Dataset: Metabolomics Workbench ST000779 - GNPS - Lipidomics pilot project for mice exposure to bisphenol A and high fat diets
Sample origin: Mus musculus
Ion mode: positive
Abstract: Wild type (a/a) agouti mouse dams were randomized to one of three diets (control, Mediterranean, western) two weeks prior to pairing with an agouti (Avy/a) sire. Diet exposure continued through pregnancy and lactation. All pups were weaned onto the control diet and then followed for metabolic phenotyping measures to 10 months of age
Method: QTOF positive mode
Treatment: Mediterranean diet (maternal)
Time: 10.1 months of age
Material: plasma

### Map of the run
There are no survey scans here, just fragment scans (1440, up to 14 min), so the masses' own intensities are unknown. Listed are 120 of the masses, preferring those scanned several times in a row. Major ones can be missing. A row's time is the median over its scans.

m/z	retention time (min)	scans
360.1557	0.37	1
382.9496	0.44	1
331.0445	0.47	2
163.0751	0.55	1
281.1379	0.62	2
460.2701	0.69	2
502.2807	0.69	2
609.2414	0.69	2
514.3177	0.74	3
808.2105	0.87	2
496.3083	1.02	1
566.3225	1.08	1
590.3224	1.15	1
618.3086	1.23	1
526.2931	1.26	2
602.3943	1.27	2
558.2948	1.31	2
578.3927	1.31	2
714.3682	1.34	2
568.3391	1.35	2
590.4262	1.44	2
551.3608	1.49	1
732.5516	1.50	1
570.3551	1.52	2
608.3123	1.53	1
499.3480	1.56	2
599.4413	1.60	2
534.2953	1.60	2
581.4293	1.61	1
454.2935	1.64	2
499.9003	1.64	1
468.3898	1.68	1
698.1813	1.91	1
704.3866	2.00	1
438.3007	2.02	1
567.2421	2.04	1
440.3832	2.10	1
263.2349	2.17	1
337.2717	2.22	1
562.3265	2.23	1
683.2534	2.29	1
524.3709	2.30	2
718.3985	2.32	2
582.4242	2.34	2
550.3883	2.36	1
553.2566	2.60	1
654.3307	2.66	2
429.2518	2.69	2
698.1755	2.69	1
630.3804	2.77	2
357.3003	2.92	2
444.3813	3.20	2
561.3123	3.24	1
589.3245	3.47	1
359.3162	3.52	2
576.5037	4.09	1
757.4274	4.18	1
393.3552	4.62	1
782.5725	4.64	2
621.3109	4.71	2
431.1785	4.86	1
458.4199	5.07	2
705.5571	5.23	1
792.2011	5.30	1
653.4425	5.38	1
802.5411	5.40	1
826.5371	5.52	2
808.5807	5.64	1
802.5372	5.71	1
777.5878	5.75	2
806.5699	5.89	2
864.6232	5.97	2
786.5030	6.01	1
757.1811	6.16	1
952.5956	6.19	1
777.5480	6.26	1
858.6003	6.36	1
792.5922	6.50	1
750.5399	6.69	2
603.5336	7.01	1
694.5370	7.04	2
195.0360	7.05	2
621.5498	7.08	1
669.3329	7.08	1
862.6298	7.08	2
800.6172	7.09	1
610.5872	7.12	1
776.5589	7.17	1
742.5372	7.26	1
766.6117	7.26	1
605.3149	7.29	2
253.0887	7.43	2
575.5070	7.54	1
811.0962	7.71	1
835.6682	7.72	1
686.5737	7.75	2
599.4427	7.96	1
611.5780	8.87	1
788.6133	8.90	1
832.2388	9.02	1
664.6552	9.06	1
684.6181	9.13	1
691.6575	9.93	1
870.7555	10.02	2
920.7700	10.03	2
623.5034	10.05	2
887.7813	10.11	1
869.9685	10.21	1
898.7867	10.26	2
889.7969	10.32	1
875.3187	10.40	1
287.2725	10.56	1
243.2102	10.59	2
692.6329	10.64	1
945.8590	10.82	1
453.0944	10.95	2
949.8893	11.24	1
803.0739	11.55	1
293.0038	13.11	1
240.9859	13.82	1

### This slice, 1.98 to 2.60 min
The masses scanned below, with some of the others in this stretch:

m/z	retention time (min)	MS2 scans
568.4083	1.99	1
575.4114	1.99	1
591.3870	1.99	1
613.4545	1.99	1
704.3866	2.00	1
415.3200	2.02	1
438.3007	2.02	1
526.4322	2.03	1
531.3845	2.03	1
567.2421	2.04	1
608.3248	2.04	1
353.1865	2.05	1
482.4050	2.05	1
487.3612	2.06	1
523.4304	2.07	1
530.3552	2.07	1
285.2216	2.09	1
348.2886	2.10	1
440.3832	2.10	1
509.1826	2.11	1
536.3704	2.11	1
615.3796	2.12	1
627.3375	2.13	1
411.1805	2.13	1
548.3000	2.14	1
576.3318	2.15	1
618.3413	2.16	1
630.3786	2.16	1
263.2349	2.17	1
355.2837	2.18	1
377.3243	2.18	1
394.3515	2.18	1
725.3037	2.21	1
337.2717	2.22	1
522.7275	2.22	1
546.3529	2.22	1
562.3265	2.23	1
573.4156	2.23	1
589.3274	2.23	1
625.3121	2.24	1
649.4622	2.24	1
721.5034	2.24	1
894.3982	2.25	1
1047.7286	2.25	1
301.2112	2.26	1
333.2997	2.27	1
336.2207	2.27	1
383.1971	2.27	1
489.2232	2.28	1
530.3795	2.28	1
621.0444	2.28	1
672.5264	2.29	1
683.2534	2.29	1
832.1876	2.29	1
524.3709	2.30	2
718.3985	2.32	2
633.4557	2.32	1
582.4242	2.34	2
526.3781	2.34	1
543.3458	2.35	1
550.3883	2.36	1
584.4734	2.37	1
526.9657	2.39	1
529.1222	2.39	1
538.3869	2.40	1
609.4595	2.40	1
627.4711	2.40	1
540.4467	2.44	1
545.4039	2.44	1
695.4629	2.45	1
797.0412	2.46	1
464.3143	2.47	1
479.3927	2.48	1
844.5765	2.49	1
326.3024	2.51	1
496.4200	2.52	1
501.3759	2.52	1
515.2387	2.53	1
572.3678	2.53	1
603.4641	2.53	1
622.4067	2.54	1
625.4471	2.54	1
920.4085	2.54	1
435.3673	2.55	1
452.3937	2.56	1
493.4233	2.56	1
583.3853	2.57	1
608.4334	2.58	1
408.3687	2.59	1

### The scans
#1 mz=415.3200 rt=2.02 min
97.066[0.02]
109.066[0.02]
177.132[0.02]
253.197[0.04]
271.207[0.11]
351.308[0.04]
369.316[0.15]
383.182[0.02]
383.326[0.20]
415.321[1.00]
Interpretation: Mass differences fit CH2O2 to 369.316. The ion is C27H43O3+. Confidence 0.97.
Candidates for C27H42O3 [M+H]+, with the chance of each:
- diosgenin, CC1CCC2(OC1)OC1CC3C4CC=C5CC(O)CCC5(C)C4CCC3(C)C1C2C, p=7%
- Pseudodiosgenin, CC1=C(CCC(C)CO)OC2CC3C4CC=C5CC(O)CCC5(C)C4CCC3(C)C12, p=7%
- CC1COC(C2OC3CC4C5CC=C6CC(O)CCC6(C)C5CCC4(C)C3C2C)C1, p=5%
- other, p=81%

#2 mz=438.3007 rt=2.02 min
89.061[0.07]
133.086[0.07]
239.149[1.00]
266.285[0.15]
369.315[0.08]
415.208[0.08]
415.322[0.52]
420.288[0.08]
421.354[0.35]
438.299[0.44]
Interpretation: Best ion formula, uncertain: C21H45NO6P+.

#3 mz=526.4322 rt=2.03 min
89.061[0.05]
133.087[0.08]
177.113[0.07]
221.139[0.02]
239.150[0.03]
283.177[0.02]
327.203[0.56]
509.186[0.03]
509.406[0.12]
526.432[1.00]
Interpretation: Ion C27H60NO8+, likely [M+NH4]+ of C27H56O8; structure open. Confidence 0.92. Likely class: Organooxygen compounds.

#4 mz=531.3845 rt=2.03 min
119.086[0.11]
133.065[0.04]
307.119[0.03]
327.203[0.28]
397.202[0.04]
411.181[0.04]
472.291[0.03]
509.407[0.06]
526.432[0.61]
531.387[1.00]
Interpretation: Appears at about the same time as scan 3, and together they fit one molecule, C27H56O8, as [M+NH4]+ there and [M+Na]+ here. The ion is then C27H56NaO8+.

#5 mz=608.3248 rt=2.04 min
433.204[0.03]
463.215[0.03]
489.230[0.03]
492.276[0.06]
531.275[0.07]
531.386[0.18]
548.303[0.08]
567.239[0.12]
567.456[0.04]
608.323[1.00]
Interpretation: Mass differences fit C2H4O2 to 548.303. No confident formula. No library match.

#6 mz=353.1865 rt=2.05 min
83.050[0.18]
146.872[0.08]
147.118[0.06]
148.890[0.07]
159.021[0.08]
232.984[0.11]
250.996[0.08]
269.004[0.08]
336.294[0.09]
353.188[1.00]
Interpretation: Best ion formula, uncertain: C21H25N2O3+.

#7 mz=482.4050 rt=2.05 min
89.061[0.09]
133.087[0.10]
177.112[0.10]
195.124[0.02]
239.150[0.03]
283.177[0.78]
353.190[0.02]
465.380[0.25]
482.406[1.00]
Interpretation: Ion C25H56NO7+, likely [M+NH4]+ of C25H52O7; structure open. Confidence 0.94.
Candidates for C25H52O7 [M+NH4]+, with the chance of each:
- CCCCCCCCCCCCCOCCOCCOCCOCCOCCOCCO, p=22%
- CCCCCCCCCCCC(C)OCCOCCOCCOCCOCCOCCO (in silico), p=10%
- other, p=68%

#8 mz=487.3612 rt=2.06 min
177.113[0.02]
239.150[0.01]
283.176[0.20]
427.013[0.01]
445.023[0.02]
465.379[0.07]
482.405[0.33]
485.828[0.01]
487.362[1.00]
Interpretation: Elutes with scan 7, and together they fit one molecule, C25H52O7, as [M+NH4]+ there and [M+Na]+ here. The ion is then C25H52NaO7+.

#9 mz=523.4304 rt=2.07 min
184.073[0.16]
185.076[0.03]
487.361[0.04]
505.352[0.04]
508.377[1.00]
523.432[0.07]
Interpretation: The ion is C27H59N2O7+. This ion alone may not settle the call. Some main peaks are unassigned, so the spectrum may be mixed.

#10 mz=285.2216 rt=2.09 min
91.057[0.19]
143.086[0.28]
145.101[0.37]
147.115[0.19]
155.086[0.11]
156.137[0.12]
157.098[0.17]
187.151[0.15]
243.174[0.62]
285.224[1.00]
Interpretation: Mass differences fit C3H6 to 243.174. Best ion formula, uncertain: C20H29O+. Confidence 0.86.

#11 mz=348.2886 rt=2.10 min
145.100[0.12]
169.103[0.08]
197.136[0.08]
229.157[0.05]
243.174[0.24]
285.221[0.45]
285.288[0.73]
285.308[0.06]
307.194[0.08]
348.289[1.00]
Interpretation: Best ion formula, uncertain: C22H38NO2+. A better scan would help confirm this.

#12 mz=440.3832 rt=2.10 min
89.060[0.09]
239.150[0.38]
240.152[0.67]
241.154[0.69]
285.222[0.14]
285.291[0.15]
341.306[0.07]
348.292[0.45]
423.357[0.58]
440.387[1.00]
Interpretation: Mass differences fit NH3 to 423.357. By mass alone: 89.060 C4H9O2+. Formula candidates: C25H50N3O3+, score 0.84. Top candidate: [M+H]+ of C25H49N3O3. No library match.

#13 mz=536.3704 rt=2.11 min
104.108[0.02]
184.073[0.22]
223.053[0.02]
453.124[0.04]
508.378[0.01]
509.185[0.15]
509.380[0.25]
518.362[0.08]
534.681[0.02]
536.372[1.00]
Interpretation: Fragments are those of a lysophosphatidylcholine. Mass fits LPC 19:1, C27H54NO7P, as [M+H]+. Double-bond position and branching are not determined.

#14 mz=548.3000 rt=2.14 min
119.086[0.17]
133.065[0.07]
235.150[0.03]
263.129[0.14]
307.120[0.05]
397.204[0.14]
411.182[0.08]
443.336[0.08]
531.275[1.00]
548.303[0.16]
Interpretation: Mass differences fit NH3 to 531.275. Ion C33H42NO6+, likely [M+NH4]+ of C33H38O6; structure open. Confidence 0.90.

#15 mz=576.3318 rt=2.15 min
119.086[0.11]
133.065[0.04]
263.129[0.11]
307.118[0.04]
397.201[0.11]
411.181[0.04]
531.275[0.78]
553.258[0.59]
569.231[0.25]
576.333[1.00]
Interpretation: Mass differences fit C2H7N to 531.275. By mass alone: 119.086 C9H11+. No confident formula. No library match.

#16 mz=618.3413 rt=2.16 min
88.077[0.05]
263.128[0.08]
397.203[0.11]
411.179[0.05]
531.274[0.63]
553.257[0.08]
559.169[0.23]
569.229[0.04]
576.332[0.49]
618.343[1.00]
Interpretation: Mass differences fit C2H2O to 576.332. By mass alone: 88.077 C4H10NO+. No confident formula. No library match.

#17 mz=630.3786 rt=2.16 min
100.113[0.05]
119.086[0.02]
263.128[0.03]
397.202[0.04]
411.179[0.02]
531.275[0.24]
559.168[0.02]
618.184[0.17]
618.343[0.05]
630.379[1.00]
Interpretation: By mass alone: 119.086 C9H11+, 100.113 C6H14N+. No confident formula. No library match.

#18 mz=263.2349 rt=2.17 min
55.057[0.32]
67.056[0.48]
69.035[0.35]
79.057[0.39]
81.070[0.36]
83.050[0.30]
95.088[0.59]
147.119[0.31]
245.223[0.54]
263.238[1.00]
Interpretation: No confident formula. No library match.

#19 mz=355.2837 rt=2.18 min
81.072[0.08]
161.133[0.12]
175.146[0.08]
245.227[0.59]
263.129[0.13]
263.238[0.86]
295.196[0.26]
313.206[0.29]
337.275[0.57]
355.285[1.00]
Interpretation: Ion C21H39O4+, likely [M+H]+ of C21H38O4; structure open. Confidence 0.93.

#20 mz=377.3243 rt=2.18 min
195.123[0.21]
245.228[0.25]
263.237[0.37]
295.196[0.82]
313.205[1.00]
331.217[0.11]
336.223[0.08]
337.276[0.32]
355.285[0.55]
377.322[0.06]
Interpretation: Best ion formula, uncertain: C21H45O5+. This ion alone may not settle the call. Some main peaks are unassigned, so the spectrum may be mixed.

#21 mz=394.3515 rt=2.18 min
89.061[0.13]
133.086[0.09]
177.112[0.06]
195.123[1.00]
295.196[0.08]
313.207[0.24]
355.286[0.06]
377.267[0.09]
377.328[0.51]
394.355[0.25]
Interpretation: Ion C21H48NO5+, likely [M+NH4]+ of C21H44O5; structure open. Confidence 0.92.
Candidates for C21H44O5 [M+NH4]+, with the chance of each:
- 2-[2-[2-(2-tridecoxyethoxy)ethoxy]ethoxy]ethanol, CCCCCCCCCCCCCOCCOCCOCCOCCO, p=26%
- 2-[2-[2-[2-(11-methyldodecoxy)ethoxy]ethoxy]ethoxy]ethanol, CC(C)CCCCCCCCCCOCCOCCOCCOCCO, p=3%
- other, p=71%

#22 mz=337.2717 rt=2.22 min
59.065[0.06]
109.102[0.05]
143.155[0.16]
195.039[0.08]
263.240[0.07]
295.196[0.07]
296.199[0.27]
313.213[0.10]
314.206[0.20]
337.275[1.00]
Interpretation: Elutes with scan 19, and together they fit one molecule, C21H38O4, as [M+H]+ there and [M+H-H2O]+ here. From this scan alone: By mass alone: 143.155 C8H19N2+, 109.102 C8H13+. No confident formula. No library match.

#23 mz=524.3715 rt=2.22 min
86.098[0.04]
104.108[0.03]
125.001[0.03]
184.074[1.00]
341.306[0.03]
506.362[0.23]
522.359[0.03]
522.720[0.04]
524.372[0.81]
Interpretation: lysophosphatidylcholine; LPC 18:0; C26H54NO7P; [M+H]+.

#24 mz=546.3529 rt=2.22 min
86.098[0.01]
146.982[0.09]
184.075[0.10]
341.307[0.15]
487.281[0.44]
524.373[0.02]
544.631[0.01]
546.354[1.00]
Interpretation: Elutes with scan 23, and together they fit one molecule, C26H54NO7P, as [M+H]+ there and [M+Na]+ here. Mass differences fit C3H9N to 487.281. Likely the lipid LPC 18:0 or its isomer PC O-18:0 (C26H54NO7P, [M+Na]+). Confidence 0.71.

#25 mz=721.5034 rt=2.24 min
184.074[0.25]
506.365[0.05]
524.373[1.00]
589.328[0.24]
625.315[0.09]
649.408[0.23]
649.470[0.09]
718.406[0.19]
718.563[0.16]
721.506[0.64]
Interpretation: Best ion formula, uncertain: C36H74NaO12+. This ion alone may not settle the call.

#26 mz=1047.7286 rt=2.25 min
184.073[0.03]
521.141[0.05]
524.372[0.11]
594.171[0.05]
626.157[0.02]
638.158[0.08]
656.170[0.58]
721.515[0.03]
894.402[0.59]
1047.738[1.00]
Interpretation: Best ion formula, uncertain: C52H109N2O14P2+. A better scan would help confirm this. Some main peaks are unassigned, so the spectrum may be mixed.

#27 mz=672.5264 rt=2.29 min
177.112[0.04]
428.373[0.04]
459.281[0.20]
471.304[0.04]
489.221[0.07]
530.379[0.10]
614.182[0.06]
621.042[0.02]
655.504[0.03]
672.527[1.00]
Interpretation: Mass differences fit NH3 to 655.504. Best ion formula, uncertain: C34H74NO11+. This spectrum alone may not be enough to confirm it. Confidence 0.65.

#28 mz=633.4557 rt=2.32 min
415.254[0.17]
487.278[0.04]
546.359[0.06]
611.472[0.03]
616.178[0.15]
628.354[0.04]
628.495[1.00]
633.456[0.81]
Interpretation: Best ion formula, uncertain: C32H66NaO10+. This ion alone may not settle the call. Some main peaks are unassigned, so the spectrum may be mixed.

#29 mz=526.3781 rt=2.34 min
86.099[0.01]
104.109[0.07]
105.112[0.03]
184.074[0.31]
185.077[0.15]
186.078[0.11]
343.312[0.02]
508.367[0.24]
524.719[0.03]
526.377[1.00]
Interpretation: Mass differences fit H2O to 508.367. Best ion formula, uncertain: C26H55NO7P+. What was isolated is the M+2 isotope of that ion.

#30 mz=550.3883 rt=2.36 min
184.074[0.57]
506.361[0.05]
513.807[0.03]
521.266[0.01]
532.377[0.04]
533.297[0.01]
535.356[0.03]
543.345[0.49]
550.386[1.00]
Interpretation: Ion C28H57NO7P+, likely [M+H]+ of C28H56NO7P; structure open. Confidence 0.93.

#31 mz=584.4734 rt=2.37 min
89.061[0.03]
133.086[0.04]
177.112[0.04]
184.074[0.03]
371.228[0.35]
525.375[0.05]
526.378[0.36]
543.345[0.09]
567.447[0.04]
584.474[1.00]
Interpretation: Mass differences fit NH3 to 567.447. The ion is C30H66NO9+.

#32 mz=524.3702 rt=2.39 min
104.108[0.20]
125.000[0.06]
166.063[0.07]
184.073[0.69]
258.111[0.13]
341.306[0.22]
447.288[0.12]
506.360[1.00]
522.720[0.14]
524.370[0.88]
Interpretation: Lipid: LPC 18:0 (C26H54NO7P, [M+H]+).

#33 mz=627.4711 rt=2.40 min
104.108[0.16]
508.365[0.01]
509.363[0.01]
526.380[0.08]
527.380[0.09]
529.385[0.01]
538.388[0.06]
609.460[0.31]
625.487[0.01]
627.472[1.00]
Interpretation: Mass differences fit H2O to 609.460. By mass alone: 104.108 C5H14NO+. Commonly read as 104.108 (choline), though other structures fit. Formula candidates: C38H63N2O5+, score 0.63. Top candidate: [M+H]+ of C38H62N2O5. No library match.

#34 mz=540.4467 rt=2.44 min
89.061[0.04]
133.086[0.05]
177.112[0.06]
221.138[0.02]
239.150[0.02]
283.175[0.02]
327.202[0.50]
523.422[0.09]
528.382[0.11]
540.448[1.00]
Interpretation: Mass differences fit NH3 to 523.422. Ion C28H62NO8+, likely [M+NH4]+ of C28H58O8; structure open. Confidence 0.86.
Candidates for C28H58O8 [M+NH4]+, with the chance of each:
- CCCCCCCCCCCCCCOCCOCCOCCOCCOCCOCCOCCO, p=26%
- CCCCCCCCCCCCC(C)OCCOCCOCCOCCOCCOCCOCCO (in silico), p=6%
- other, p=68%

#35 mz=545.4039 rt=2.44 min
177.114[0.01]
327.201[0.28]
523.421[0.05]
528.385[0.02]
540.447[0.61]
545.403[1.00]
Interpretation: Elutes with scan 34, and the two masses fit one molecule, C28H58O8, as [M+NH4]+ there and [M+Na]+ here. That would make the ion C28H58NaO8+.

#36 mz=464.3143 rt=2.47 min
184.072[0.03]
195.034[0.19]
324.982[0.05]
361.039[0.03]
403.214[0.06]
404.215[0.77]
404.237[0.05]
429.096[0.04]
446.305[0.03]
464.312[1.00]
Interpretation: Best ion formula, uncertain: C23H47NO6P+. A better scan would help confirm this.

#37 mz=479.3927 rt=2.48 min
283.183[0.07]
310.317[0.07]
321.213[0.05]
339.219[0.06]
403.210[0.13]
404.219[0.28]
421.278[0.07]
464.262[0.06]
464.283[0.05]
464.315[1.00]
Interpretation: Best ion formula, uncertain: C26H55O7+. This ion alone may not settle the call. Some main peaks are unassigned, so the spectrum may be mixed.

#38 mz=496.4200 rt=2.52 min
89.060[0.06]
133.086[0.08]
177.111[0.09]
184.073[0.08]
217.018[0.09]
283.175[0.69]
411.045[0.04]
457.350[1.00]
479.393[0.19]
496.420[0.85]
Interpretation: Mass differences fit NH3 to 479.393. Ion C26H58NO7+, likely [M+NH4]+ of C26H54O7; structure open.

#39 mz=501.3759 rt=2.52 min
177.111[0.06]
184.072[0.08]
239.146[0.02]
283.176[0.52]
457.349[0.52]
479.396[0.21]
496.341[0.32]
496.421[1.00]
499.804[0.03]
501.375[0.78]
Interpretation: Appears at about the same time as scan 38, and together they fit one molecule, C26H54O7, as [M+NH4]+ there and [M+Na]+ here. The ion is then C26H54NaO7+.

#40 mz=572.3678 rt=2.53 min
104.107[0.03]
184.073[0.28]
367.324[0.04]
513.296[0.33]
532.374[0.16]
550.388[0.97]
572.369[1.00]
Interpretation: Mass differences fit C3H9N to 513.296. The ion is C28H56NNaO7P+.

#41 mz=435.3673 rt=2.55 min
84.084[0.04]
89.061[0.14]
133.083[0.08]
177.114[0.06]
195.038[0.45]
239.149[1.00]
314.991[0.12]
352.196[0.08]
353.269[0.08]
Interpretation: Tentatively CCCCCCCCCCCCCCOCCOCCOCCOCCOCCO or a related isomer (C24H50O6, [M+H]+). Confidence 0.55.

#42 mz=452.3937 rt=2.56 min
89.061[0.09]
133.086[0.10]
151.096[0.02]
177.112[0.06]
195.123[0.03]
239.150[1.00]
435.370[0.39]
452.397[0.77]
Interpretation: Appears at about the same time as scan 41, and together they fit one molecule, C24H50O6, as [M+H]+ there and [M+NH4]+ here. That would make the ion C24H54NO6+.
Candidates for C24H50O6 [M+NH4]+, with the chance of each:
- CCCCCCCCCCCCCCOCCOCCOCCOCCOCCO, p=43%
- CCCCCCCCCCCCC(C)OCCOCCOCCOCCOCCO (in silico), p=5%
- other, p=52%

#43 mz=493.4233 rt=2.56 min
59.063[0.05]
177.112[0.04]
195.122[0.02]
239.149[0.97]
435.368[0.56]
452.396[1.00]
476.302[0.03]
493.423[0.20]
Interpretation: Best ion formula, uncertain: C26H57N2O6+. This ion alone may not settle the call. Confidence 0.77.

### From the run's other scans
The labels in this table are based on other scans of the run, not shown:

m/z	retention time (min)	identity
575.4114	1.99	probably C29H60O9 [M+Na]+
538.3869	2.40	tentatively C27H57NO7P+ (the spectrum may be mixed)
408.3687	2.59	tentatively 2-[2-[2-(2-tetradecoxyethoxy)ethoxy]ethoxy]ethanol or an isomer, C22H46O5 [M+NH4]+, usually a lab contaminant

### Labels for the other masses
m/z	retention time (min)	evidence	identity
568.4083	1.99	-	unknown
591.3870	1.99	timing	probably [M+K]+ of the molecule that gives 575.4114 (C29H60O9)
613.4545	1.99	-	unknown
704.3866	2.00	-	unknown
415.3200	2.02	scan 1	C27H43O3+
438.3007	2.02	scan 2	tentatively C21H45NO6P+
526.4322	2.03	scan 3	probably C27H56O8 [M+NH4]+, in a PEG-type series, so probably a contaminant
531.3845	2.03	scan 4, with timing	probably [M+Na]+ of the molecule that gives 526.4322 (C27H56O8), in a PEG-type series, so probably a contaminant
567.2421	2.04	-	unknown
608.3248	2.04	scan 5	unknown
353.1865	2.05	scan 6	tentatively C21H25N2O3+
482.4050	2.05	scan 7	probably C25H52O7 [M+NH4]+, in a PEG-type series, so probably a contaminant
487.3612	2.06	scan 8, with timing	probably [M+Na]+ of the molecule that gives 482.4050 (C25H52O7), in a PEG-type series, so probably a contaminant
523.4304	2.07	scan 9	probably C27H59N2O7+ (the spectrum may be mixed)
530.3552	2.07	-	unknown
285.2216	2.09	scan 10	tentatively C20H29O+
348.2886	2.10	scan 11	tentatively C22H38NO2+
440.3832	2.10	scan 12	unknown
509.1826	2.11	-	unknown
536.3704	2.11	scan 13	LPC 19:1, C27H54NO7P [M+H]+
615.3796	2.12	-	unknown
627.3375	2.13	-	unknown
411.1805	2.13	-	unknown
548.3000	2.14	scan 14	probably C33H38O6 [M+NH4]+
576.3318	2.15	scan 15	unknown
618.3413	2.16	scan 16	unknown
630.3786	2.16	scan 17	unknown
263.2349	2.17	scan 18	unknown
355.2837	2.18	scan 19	probably C21H38O4 [M+H]+
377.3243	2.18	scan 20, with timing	probably [M+H]+ of the molecule that gives 394.3515 (C21H44O5)
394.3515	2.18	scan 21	probably C21H44O5 [M+NH4]+
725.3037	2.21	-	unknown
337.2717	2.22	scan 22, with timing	probably [M+H-H2O]+ of the molecule that gives 355.2837 (C21H38O4)
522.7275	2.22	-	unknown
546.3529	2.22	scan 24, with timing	probably [M+Na]+ of the molecule that gives 524.3709 (LPC 18:0)
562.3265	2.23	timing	probably [M+K]+ of the molecule that gives 524.3709 (LPC 18:0)
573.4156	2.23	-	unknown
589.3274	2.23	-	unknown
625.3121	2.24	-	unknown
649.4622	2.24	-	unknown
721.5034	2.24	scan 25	tentatively C36H74NaO12+
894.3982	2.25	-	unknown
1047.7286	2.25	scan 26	tentatively C52H109N2O14P2+ (the spectrum may be mixed)
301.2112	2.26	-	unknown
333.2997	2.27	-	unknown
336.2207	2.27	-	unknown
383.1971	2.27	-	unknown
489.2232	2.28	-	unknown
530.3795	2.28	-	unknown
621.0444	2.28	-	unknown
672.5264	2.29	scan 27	tentatively C34H74NO11+
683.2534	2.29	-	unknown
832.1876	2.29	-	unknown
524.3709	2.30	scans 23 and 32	LPC 18:0, C26H54NO7P [M+H]+
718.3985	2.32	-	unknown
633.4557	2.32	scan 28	tentatively C32H66NaO10+ (the spectrum may be mixed)
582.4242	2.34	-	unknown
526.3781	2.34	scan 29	perhaps an isotope peak of C26H55NO7P+
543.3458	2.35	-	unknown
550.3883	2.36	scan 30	probably C28H56NO7P [M+H]+
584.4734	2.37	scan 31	probably C30H66NO9+, in a PEG-type series, so probably a contaminant
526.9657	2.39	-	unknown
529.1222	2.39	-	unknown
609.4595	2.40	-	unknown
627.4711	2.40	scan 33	unknown
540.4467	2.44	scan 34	probably C28H58O8 [M+NH4]+, in a PEG-type series, so probably a contaminant
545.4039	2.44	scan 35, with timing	probably [M+Na]+ of the molecule that gives 540.4467 (C28H58O8), in a PEG-type series, so probably a contaminant
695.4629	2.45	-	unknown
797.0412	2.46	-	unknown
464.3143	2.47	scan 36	tentatively C23H47NO6P+
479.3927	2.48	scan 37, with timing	probably [M+H]+ of the molecule that gives 496.4200 (C26H54O7), in a PEG-type series, so probably a contaminant
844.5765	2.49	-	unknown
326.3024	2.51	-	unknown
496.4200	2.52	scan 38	probably C26H54O7 [M+NH4]+, in a PEG-type series, so probably a contaminant
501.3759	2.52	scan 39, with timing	probably [M+Na]+ of the molecule that gives 496.4200 (C26H54O7), in a PEG-type series, so probably a contaminant
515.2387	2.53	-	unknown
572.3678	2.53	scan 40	probably C28H56NNaO7P+
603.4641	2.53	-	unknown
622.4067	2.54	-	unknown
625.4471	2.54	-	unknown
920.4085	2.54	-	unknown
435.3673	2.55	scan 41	tentatively CCCCCCCCCCCCCCOCCOCCOCCOCCOCCO or an isomer, C24H50O6 [M+H]+, usually a lab contaminant
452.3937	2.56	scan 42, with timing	probably [M+NH4]+ of the molecule that gives 435.3673 (tentatively CCCCCCCCCCCCCCOCCOCCOCCOCCOCCO or an isomer), usually a lab contaminant
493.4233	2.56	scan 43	tentatively C26H57N2O6+
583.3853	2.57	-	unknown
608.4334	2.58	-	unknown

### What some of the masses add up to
- At 1.99 min, 2 masses probably come from one molecule, C29H60O9: 575.4114 [M+Na]+ and 591.3870 [M+K]+.
- At 2.03 min, 2 masses probably come from one molecule, C27H56O8, in a PEG-type series, so probably a contaminant: 526.4322 [M+NH4]+ and 531.3845 [M+Na]+.
- At 2.05 min, 2 masses probably come from one molecule, C25H52O7, in a PEG-type series, so probably a contaminant: 482.4050 [M+NH4]+ and 487.3612 [M+Na]+.
- At 2.18 min, 2 masses probably come from one molecule, C21H38O4: 355.2837 [M+H]+ and 337.2717 [M+H-H2O]+.
- At 2.18 min, 2 masses probably come from one molecule, C21H44O5: 394.3515 [M+NH4]+ and 377.3243 [M+H]+.
- At 2.30 min, 3 masses probably come from one molecule, LPC 18:0 (C26H54NO7P): 524.3709 [M+H]+, 546.3529 [M+Na]+ and 562.3265 [M+K]+.
- At 2.44 min, 2 masses probably come from one molecule, C28H58O8, in a PEG-type series, so probably a contaminant: 540.4467 [M+NH4]+ and 545.4039 [M+Na]+.
- At 2.52 min, 3 masses probably come from one molecule, C26H54O7, in a PEG-type series, so probably a contaminant: 496.4200 [M+NH4]+, 479.3927 [M+H]+ and 501.3759 [M+Na]+.
- At 2.55 min, 2 masses probably come from one molecule, tentatively CCCCCCCCCCCCCCOCCOCCOCCOCCOCCO or an isomer (C24H50O6), usually a lab contaminant: 435.3673 [M+H]+ and 452.3937 [M+NH4]+.